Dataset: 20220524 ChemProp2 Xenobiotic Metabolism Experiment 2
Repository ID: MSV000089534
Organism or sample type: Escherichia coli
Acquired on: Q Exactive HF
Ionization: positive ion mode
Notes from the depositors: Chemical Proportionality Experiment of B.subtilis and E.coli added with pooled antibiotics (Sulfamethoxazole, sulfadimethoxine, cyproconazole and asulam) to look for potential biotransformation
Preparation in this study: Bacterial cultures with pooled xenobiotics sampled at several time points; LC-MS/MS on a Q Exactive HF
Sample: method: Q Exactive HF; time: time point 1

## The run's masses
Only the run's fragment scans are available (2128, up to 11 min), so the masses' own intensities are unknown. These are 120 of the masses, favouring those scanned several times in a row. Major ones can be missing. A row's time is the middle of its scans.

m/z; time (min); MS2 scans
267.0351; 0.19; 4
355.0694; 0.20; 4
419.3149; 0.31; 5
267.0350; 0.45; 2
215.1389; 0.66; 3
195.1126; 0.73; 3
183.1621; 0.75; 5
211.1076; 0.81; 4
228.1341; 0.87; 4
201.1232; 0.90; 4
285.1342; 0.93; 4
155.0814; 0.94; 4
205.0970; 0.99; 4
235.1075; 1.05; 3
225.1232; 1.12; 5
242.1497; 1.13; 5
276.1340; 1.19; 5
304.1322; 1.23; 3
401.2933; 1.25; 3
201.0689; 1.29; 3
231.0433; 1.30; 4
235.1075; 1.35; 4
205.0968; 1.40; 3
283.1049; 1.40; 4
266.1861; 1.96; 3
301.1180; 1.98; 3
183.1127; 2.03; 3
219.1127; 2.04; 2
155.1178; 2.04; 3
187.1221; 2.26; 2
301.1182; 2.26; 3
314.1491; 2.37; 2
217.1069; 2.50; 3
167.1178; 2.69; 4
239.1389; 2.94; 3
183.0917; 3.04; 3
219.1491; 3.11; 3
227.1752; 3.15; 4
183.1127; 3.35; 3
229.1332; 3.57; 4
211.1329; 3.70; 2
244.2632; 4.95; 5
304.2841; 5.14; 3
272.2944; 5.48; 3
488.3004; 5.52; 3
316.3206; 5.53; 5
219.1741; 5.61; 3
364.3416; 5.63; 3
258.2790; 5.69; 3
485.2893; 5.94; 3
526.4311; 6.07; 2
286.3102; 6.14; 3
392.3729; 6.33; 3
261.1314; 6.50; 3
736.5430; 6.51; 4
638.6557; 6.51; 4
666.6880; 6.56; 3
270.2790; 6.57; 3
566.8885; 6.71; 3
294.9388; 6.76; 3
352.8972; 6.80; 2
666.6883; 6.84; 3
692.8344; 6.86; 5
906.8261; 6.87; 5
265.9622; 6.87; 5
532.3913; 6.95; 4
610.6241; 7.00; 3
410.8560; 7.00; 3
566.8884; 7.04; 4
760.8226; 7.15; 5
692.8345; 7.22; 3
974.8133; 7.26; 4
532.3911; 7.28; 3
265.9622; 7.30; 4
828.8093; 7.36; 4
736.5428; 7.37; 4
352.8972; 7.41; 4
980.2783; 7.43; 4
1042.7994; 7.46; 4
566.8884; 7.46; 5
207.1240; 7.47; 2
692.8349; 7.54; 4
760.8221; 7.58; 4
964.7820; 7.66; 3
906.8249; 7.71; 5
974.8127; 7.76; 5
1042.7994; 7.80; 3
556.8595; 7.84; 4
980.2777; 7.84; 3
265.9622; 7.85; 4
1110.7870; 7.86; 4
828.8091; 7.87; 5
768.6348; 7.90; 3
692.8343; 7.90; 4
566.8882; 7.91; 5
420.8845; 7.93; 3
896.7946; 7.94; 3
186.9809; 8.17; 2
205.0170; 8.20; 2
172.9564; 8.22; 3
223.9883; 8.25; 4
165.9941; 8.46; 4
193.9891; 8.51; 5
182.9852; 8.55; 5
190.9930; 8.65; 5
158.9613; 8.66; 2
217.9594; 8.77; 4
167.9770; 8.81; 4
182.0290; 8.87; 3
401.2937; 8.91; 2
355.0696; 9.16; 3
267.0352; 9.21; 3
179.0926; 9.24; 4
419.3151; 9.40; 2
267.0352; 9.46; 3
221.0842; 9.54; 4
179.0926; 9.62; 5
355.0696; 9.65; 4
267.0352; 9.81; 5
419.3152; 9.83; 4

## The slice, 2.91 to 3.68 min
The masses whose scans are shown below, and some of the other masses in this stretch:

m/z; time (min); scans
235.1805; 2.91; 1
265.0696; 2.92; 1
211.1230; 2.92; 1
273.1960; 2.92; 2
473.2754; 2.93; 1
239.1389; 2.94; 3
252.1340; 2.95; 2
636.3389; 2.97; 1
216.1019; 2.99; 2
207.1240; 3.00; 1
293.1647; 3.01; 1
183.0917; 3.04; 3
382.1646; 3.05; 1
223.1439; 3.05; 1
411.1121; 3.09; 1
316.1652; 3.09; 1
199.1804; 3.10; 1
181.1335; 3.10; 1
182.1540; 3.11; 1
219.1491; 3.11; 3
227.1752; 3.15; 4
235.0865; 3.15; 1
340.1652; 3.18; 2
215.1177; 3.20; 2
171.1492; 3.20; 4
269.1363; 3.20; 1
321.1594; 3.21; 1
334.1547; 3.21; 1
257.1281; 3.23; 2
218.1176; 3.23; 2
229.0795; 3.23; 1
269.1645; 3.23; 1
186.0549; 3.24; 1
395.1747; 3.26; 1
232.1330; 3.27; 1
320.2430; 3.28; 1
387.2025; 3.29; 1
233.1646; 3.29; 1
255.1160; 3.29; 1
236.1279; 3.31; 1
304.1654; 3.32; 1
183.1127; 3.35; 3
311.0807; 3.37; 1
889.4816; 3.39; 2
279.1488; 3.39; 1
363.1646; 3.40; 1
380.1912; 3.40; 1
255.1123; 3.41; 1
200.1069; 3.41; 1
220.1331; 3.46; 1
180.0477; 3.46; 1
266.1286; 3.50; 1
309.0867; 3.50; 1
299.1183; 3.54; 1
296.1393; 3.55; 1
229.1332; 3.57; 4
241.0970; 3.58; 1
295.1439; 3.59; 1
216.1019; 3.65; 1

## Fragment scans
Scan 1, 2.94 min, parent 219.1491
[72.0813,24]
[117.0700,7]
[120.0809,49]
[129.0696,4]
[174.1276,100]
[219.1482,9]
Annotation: Ion formula C13H19N2O+; adduct and structure open. Likely class: Carboxylic acids and derivatives.
Peak assignments:
- 72.0813 = C4H10N+
- 117.0700 = C9H9+
- 120.0809 = C8H10N+ (loss of C5H9NO)
- 129.0696 = C10H9+ (loss of C3H10N2O)
- 174.1276 = C12H16N+ (loss of CH3NO)
- 219.1482 = precursor
Structure candidates, most likely first:
- 3-benzyl-6,6-dimethylpiperazin-2-one, CC1(C)CNC(Cc2ccccc2)C(=O)N1 as [M+H]+: 0.15
- 2-[(2-hydroxy-2-phenylethyl)amino]-3-methylbutanamide, CC(C)C(NCC(O)c1ccccc1)C(N)=O as [M+H-H2O]+: 0.04
- other: 0.81

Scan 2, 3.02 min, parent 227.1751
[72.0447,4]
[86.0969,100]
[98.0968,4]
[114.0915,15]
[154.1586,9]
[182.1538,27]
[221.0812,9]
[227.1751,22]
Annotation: Ion formula C12H23N2O2+; adduct and structure open. Likely class: Carboxylic acids and derivatives.
Peak assignments:
- 72.0447 = C3H6NO+
- 86.0969 = C5H12N+
- 98.0968 = C6H12N+
- 114.0915 = C6H12NO+
- 154.1586 = C10H20N+ (loss of C2H3NO2)
- 182.1538 = C11H20NO+ (loss of CH3NO)
- 227.1751 = precursor

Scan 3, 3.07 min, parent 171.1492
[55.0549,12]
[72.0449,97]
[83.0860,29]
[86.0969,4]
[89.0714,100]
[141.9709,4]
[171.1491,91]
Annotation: Ion C9H19N2O+, likely [M+H]+ of C9H18N2O; structure open.
Peak assignments:
- 55.0549 = C4H7+
- 72.0449 = C3H6NO+ (loss of C6H13N)
- 83.0860 = C6H11+ (loss of C3H8N2O)
- 86.0969 = C5H12N+ (loss of C4H7NO)
- 89.0714 = C3H9N2O+ (loss of C6H10)
- 171.1491 = precursor
Structure candidates for C9H18N2O [M+H]+, most likely first:
- 3-Cyclohexyl-1,1-dimethylurea, CN(C)C(=O)NC1CCCCC1: 0.38
- other: 0.62

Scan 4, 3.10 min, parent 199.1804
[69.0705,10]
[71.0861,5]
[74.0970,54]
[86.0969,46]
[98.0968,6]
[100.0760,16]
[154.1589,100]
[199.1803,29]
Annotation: Ion formula C11H23N2O+; adduct and structure open. Possibly formed in the source.
Peak assignments:
- 69.0705 = C5H9+
- 71.0861 = C5H11+
- 74.0970 = C4H12N+
- 86.0969 = C5H12N+
- 98.0968 = C6H12N+
- 100.0760 = C5H10NO+ (loss of C6H13N)
- 154.1589 = C10H20N+ (loss of CH3NO)
- 199.1803 = precursor

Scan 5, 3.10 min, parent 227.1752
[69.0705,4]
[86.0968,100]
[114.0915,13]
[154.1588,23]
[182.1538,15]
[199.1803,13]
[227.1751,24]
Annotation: Ion formula C12H23N2O2+; adduct and structure open. Likely class: Carboxylic acids and derivatives.
Peak assignments:
- 69.0705 = C5H9+
- 86.0968 = C5H12N+
- 114.0915 = C6H12NO+
- 154.1588 = C10H20N+ (loss of C2H3NO2)
- 182.1538 = C11H20NO+ (loss of CH3NO)
- 199.1803 = C11H23N2O+ (loss of CO)
- 227.1751 = precursor

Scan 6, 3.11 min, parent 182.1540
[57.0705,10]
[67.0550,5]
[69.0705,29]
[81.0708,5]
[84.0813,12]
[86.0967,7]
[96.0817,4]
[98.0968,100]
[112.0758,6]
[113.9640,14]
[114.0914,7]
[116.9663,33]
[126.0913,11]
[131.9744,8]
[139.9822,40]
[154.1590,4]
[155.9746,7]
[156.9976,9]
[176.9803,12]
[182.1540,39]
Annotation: Ion formula C11H20NO+; adduct and structure open. Possibly formed in the source.
Peak assignments:
- 57.0705 = C4H9+
- 67.0550 = C5H7+
- 69.0705 = C5H9+
- 81.0708 = C6H9+
- 84.0813 = C5H10N+ (loss of C6H10O)
- 86.0967 = C5H12N+ (loss of C6H8O)
- 96.0817 = C6H10N+ (loss of C5H10O)
- 98.0968 = C6H12N+ (loss of C5H8O)
- 112.0758 = C6H10NO+ (loss of C5H10)
- 114.0914 = C6H12NO+ (loss of C5H8)
- 126.0913 = C7H12NO+ (loss of C4H8)
- 154.1590 = C10H20N+ (loss of CO)
- 182.1540 = precursor

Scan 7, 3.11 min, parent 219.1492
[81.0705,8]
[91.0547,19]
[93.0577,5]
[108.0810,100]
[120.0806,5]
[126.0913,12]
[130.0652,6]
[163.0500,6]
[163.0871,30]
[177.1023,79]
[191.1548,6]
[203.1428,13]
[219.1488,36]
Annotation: Ion formula C13H19N2O+; adduct and structure open.
Peak assignments:
- 81.0705 = C6H9+
- 91.0547 = C7H7+
- 108.0810 = C7H10N+
- 120.0806 = C8H10N+ (loss of C5H9NO)
- 126.0913 = C7H12NO+ (loss of C6H7N)
- 130.0652 = C9H8N+ (loss of C4H11NO)
- 163.0871 = C9H11N2O+ (loss of C4H8)
- 177.1023 = C10H13N2O+ (loss of C3H6)
- 191.1548 = C12H19N2+ (loss of CO)
- 219.1488 = precursor

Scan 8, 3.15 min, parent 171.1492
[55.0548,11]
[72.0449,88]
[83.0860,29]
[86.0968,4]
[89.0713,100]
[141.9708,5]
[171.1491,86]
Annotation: Ion C9H19N2O+, likely [M+H]+ of C9H18N2O; structure open.
Peak assignments:
- 55.0548 = C4H7+
- 72.0449 = C3H6NO+ (loss of C6H13N)
- 83.0860 = C6H11+ (loss of C3H8N2O)
- 86.0968 = C5H12N+ (loss of C4H7NO)
- 89.0713 = C3H9N2O+ (loss of C6H10)
- 171.1491 = precursor
Structure candidates for C9H18N2O [M+H]+, most likely first:
- 3-Cyclohexyl-1,1-dimethylurea, CN(C)C(=O)NC1CCCCC1: 0.38
- other: 0.62

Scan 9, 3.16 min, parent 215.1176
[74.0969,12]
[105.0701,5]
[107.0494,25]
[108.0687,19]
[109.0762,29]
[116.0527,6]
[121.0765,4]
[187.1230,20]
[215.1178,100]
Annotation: Ion C13H15N2O+, likely [M+H]+ of C13H14N2O; structure open.
Peak assignments:
- 105.0701 = C8H9+
- 107.0494 = C7H7O+
- 108.0687 = C6H8N2+•
- 109.0762 = C6H9N2+
- 121.0765 = C7H9N2+ (loss of C6H6O)
- 187.1230 = C12H15N2+ (loss of CO)
- 215.1178 = precursor
Structure candidates for C13H14N2O [M+H]+, most likely first:
- 2-[(4-aminoanilino)methyl]phenol, Nc1ccc(NCc2ccccc2O)cc1: 0.21
- 4-[(4-aminoanilino)methyl]phenol, Nc1ccc(NCc2ccc(O)cc2)cc1: 0.04
- other: 0.75

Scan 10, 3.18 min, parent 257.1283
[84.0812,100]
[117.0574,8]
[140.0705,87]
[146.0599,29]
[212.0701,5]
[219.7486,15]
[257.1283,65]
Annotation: Ion formula C15H17N2O2+; adduct and structure open.
Peak assignments:
- 84.0812 = C5H10N+
- 140.0705 = C7H10NO2+
- 146.0599 = C9H8NO+
- 212.0701 = C13H10NO2+ (loss of C2H7N)
- 257.1283 = precursor

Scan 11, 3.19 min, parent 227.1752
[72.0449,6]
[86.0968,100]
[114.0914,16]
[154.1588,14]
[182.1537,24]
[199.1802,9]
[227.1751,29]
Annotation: Ion formula C12H23N2O2+; adduct and structure open. Likely class: Carboxylic acids and derivatives.
Peak assignments:
- 72.0449 = C3H6NO+
- 86.0968 = C5H12N+
- 114.0914 = C6H12NO+
- 154.1588 = C10H20N+ (loss of C2H3NO2)
- 182.1537 = C11H20NO+ (loss of CH3NO)
- 199.1802 = C11H23N2O+ (loss of CO)
- 227.1751 = precursor

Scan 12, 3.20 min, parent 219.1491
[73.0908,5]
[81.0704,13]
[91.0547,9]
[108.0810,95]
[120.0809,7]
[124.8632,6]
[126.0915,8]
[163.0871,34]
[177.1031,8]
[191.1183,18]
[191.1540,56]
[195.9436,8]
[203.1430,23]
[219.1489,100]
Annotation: Ion formula C13H19N2O+; adduct and structure open.
Peak assignments:
- 81.0704 = C6H9+
- 91.0547 = C7H7+
- 108.0810 = C7H10N+
- 120.0809 = C8H10N+ (loss of C5H9NO)
- 126.0915 = C7H12NO+ (loss of C6H7N)
- 163.0871 = C9H11N2O+ (loss of C4H8)
- 177.1031 = C10H13N2O+ (loss of C3H6)
- 191.1183 = C11H15N2O+ (loss of C2H4)
- 191.1540 = C12H19N2+ (loss of CO)
- 219.1489 = precursor

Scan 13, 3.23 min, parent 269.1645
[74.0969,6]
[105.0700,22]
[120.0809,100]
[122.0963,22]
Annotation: Ion C17H21N2O+, likely [M+H]+ of C17H20N2O; structure open.
Peak assignments:
- 74.0969 = C4H12N+
- 105.0700 = C8H9+
- 120.0809 = C8H10N+
- 122.0963 = C8H12N+
Structure candidates for C17H20N2O [M+H]+, most likely first:
- 2-amino-3-phenyl-N-(2-phenylethyl)propanamide, NC(Cc1ccccc1)C(=O)NCCc1ccccc1 (in silico): 0.14
- other: 0.86

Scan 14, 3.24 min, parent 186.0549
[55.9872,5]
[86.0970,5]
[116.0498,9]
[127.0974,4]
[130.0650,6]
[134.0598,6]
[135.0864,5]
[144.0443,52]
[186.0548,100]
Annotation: Ion formula C11H8NO2+; adduct and structure open.
Peak assignments:
- 116.0498 = C8H6N+ (loss of C3H2O2)
- 130.0650 = C9H8N+ (loss of C2O2)
- 144.0443 = C9H6NO+ (loss of C2H2O)
- 186.0548 = precursor

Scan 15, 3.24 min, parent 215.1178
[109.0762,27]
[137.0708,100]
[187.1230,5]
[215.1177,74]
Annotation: Ion C13H15N2O+, likely [M+H]+ of C13H14N2O; structure open.
Peak assignments:
- 109.0762 = C6H9N2+
- 137.0708 = C7H9N2O+ (loss of C6H6)
- 187.1230 = C12H15N2+ (loss of CO)
- 215.1177 = precursor
Structure candidates for C13H14N2O [M+H]+, most likely first:
- Butrepyrazinone, Cc1nc(Cc2ccccc2)c(=O)[nH]c1C: 0.36
- 6-benzyl-3,5-dimethyl-1H-pyrazin-2-one, Cc1nc(C)c(=O)[nH]c1Cc1ccccc1: 0.04
- other: 0.60

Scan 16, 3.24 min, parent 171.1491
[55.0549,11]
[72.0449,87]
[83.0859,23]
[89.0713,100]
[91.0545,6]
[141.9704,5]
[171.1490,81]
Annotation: Ion C9H19N2O+, likely [M+H]+ of C9H18N2O; structure open.
Peak assignments:
- 55.0549 = C4H7+
- 72.0449 = C3H6NO+ (loss of C6H13N)
- 83.0859 = C6H11+ (loss of C3H8N2O)
- 89.0713 = C3H9N2O+ (loss of C6H10)
- 91.0545 = C7H7+
- 171.1490 = precursor
Structure candidates for C9H18N2O [M+H]+, most likely first:
- 3-Cyclohexyl-1,1-dimethylurea, CN(C)C(=O)NC1CCCCC1: 0.38
- other: 0.62

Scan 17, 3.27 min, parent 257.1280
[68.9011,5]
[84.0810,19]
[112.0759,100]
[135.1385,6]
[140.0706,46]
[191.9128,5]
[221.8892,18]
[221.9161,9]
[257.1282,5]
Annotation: Ion formula C15H17N2O2+; adduct and structure open.
Peak assignments:
- 84.0810 = C5H10N+
- 112.0759 = C6H10NO+
- 140.0706 = C7H10NO2+
- 257.1282 = precursor

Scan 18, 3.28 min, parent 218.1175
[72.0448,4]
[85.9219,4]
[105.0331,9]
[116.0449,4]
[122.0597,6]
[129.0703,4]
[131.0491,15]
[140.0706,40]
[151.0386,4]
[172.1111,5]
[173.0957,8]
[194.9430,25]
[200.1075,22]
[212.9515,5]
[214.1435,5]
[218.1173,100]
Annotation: Ion formula C13H16NO2+; adduct and structure open.
Peak assignments:
- 72.0448 = C3H6NO+
- 105.0331 = C7H5O+
- 122.0597 = C7H8NO+ (loss of C6H8O)
- 129.0703 = C10H9+ (loss of C3H7NO2)
- 131.0491 = C9H7O+ (loss of C4H9NO)
- 140.0706 = C7H10NO2+ (loss of C6H6)
- 173.0957 = C12H13O+ (loss of CH3NO)
- 200.1075 = C13H14NO+ (loss of H2O)
- 218.1173 = precursor

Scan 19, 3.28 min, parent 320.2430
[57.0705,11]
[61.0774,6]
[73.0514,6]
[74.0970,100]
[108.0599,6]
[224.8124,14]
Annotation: Tentative composition C16H34NO5+. This scan alone may not settle the call.
Peak assignments:
- 57.0705 = C4H9+
- 74.0970 = C4H12N+

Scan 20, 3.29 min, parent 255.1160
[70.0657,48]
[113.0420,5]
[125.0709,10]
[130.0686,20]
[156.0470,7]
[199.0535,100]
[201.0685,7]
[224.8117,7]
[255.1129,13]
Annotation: Ion formula C12H19N2O2S+; adduct and structure open. Likely class: Carboxylic acids and derivatives.
Peak assignments:
- 70.0657 = C4H8N+
- 113.0420 = C6H9S+
- 125.0709 = C6H9N2O+
- 130.0686 = C6H12NS+
- 156.0470 = C7H10NOS+ (loss of C5H9NO)
- 199.0535 = C8H11N2O2S+ (loss of C4H8)
- 201.0685 = C8H13N2O2S+ (loss of C4H6)

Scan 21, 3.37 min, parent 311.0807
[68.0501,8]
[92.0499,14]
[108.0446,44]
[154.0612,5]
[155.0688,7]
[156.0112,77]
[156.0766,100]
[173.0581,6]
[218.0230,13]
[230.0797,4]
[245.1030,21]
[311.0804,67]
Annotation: Sulfadimethoxine, C12H14N4O4S, [M+H]+, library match (level 2). SMILES COc1cc(NS(=O)(=O)c2ccc(N)cc2)nc(OC)n1 Ambiguous: Sulfadoxine (COc1ncnc(NS(=O)(=O)c2ccc(N)cc2)c1OC) fits too. Compound class: Benzenoids > Benzene and substituted derivatives.
Peak assignments:
- 68.0501 = C4H6N+
- 92.0499 = C6H6N+
- 108.0446 = C6H6NO+
- 154.0612 = C6H8N3O2+
- 156.0112 = C6H6NO2S+
- 156.0766 = C6H10N3O2+
- 218.0230 = C6H8N3O4S+ (loss of C6H7N)
- 245.1030 = C12H13N4O2+ (loss of H2O2S)
- 311.0804 = precursor

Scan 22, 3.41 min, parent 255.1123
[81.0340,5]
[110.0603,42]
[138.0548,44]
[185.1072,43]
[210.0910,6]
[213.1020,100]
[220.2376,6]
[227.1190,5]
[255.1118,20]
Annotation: Ion formula C15H15N2O2+; adduct and structure open.
Peak assignments:
- 81.0340 = C5H5O+
- 110.0603 = C6H8NO+
- 138.0548 = C7H8NO2+
- 185.1072 = C12H13N2+ (loss of C3H2O2)
- 210.0910 = C14H12NO+ (loss of CH3NO)
- 213.1020 = C13H13N2O+ (loss of C2H2O)
- 227.1190 = C14H15N2O+ (loss of CO)
- 255.1118 = precursor
Structure candidates for C15H14N2O2 [M+H]+, most likely first:
- 3-[2-(1H-indol-3-yl)-2-oxoethylidene]piperidin-2-one, O=C1NCCCC1=CC(=O)c1c[nH]c2ccccc12: 0.25
- other: 0.75

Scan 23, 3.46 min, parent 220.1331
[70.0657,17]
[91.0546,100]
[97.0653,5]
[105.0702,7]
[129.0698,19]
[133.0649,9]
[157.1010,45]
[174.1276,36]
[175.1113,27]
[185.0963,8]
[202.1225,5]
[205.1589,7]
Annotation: Ion C13H18NO2+, likely [M+H]+ of C13H17NO2; structure open.
Peak assignments:
- 70.0657 = C4H8N+
- 91.0546 = C7H7+
- 97.0653 = C6H9O+
- 105.0702 = C8H9+
- 129.0698 = C10H9+ (loss of C3H9NO2)
- 133.0649 = C9H9O+ (loss of C4H9NO)
- 157.1010 = C12H13+ (loss of CH5NO2)
- 174.1276 = C12H16N+ (loss of CH2O2)
- 175.1113 = C12H15O+ (loss of CH3NO)
- 185.0963 = C13H13O+ (loss of H2O + NH3)
- 202.1225 = C13H16NO+ (loss of H2O)

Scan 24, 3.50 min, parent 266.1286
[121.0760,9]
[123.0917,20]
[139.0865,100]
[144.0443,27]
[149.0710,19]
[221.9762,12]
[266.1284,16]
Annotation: Ion C16H16N3O+, likely [M+H]+ of C16H15N3O; structure open. Likely class: Indoles and derivatives.
Peak assignments:
- 121.0760 = C7H9N2+
- 123.0917 = C7H11N2+
- 139.0865 = C7H11N2O+
- 144.0443 = C9H6NO+
- 149.0710 = C8H9N2O+
- 266.1284 = precursor

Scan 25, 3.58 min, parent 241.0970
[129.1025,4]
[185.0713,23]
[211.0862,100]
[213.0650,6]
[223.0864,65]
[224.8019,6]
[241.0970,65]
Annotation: Ion C14H13N2O2+, likely [M+H]+ of C14H12N2O2; structure open.
Peak assignments:
- 185.0713 = C11H9N2O+ (loss of C3H4O)
- 211.0862 = C13H11N2O+ (loss of CH2O)
- 223.0864 = C14H11N2O+ (loss of H2O)
- 241.0970 = precursor
Structure candidates for C14H12N2O2 [M+H]+, most likely first:
- 3-hydroxy-1-(9H-pyrido[3,4-b]indol-1-yl)propan-1-one, O=C(CCO)c1nccc2c1[nH]c1ccccc12 (in silico): 0.21
- other: 0.79

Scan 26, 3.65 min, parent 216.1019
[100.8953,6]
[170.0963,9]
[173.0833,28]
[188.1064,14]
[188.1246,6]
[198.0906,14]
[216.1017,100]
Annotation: Ion C13H14NO2+, likely [M+H]+ of C13H13NO2; structure open.
Peak assignments:
- 170.0963 = C12H12N+ (loss of CH2O2)
- 173.0833 = C11H11NO+•
- 188.1064 = C12H14NO+ (loss of CO)
- 198.0906 = C13H12NO+ (loss of H2O)
- 216.1017 = precursor

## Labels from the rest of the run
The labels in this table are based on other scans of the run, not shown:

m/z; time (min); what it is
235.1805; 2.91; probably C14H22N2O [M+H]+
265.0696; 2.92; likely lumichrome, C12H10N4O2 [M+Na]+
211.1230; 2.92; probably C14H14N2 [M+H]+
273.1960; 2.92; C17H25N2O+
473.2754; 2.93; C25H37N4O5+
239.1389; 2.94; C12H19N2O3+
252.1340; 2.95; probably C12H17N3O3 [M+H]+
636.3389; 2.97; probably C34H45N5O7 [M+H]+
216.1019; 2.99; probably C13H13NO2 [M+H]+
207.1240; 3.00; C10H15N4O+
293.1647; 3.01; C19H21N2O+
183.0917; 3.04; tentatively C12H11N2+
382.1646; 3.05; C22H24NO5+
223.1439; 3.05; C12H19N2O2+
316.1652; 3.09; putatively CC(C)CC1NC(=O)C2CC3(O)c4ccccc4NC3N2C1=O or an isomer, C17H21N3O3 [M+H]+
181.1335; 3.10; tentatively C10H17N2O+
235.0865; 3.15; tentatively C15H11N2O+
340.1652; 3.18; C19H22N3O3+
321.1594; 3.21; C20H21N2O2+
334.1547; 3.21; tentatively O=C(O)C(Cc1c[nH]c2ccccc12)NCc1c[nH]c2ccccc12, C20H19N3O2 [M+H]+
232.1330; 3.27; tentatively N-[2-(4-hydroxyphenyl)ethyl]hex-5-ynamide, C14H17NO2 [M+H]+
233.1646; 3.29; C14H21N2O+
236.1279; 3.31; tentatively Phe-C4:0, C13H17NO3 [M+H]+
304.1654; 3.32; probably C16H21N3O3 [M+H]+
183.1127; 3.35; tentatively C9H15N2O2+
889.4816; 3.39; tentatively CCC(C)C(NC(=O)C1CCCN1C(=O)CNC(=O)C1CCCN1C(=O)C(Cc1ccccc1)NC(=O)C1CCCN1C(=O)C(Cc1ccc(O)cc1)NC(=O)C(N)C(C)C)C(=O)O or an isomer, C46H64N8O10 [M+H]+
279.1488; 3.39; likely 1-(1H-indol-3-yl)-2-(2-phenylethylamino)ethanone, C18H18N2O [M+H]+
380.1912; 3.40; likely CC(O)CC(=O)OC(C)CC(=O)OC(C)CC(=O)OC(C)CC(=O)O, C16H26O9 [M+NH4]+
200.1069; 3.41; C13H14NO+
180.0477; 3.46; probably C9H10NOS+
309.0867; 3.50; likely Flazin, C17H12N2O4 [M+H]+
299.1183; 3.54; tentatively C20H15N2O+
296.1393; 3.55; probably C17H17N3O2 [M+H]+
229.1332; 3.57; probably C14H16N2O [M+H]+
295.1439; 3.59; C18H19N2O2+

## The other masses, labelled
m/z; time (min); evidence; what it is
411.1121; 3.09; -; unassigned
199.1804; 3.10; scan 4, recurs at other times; C11H23N2O+ (perhaps background, or a peak's tail)
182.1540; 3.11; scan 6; C11H20NO+
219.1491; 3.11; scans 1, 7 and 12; C13H19N2O+
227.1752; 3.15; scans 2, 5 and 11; C12H23N2O2+
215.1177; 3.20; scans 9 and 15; probably C13H14N2O [M+H]+
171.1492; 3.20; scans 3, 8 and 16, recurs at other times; probably C9H18N2O [M+H]+ (perhaps background, or a peak's tail)
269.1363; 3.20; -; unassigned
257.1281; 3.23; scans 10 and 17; C15H17N2O2+
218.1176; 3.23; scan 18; C13H16NO2+
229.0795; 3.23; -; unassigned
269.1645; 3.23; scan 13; probably C17H20N2O [M+H]+
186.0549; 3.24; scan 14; C11H8NO2+
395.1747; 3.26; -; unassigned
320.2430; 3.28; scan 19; tentatively C16H34NO5+
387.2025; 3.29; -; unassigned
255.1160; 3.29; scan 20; C12H19N2O2S+
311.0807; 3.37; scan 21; putatively Sulfadimethoxine or an isomer, C12H14N4O4S [M+H]+, often an added standard
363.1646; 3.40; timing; probably [M+H]+ of the molecule that gives 380.1912 (C16H26O9)
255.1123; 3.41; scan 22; C15H15N2O2+
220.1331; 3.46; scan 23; probably C13H17NO2 [M+H]+
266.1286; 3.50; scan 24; probably C16H15N3O [M+H]+
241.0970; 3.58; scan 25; probably C14H12N2O2 [M+H]+
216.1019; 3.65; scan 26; probably C13H13NO2 [M+H]+

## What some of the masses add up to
- At 3.40 min, 2 masses probably come from one molecule, likely CC(O)CC(=O)OC(C)CC(=O)OC(C)CC(=O)OC(C)CC(=O)O (C16H26O9): 380.1912 [M+NH4]+ and 363.1646 [M+H]+.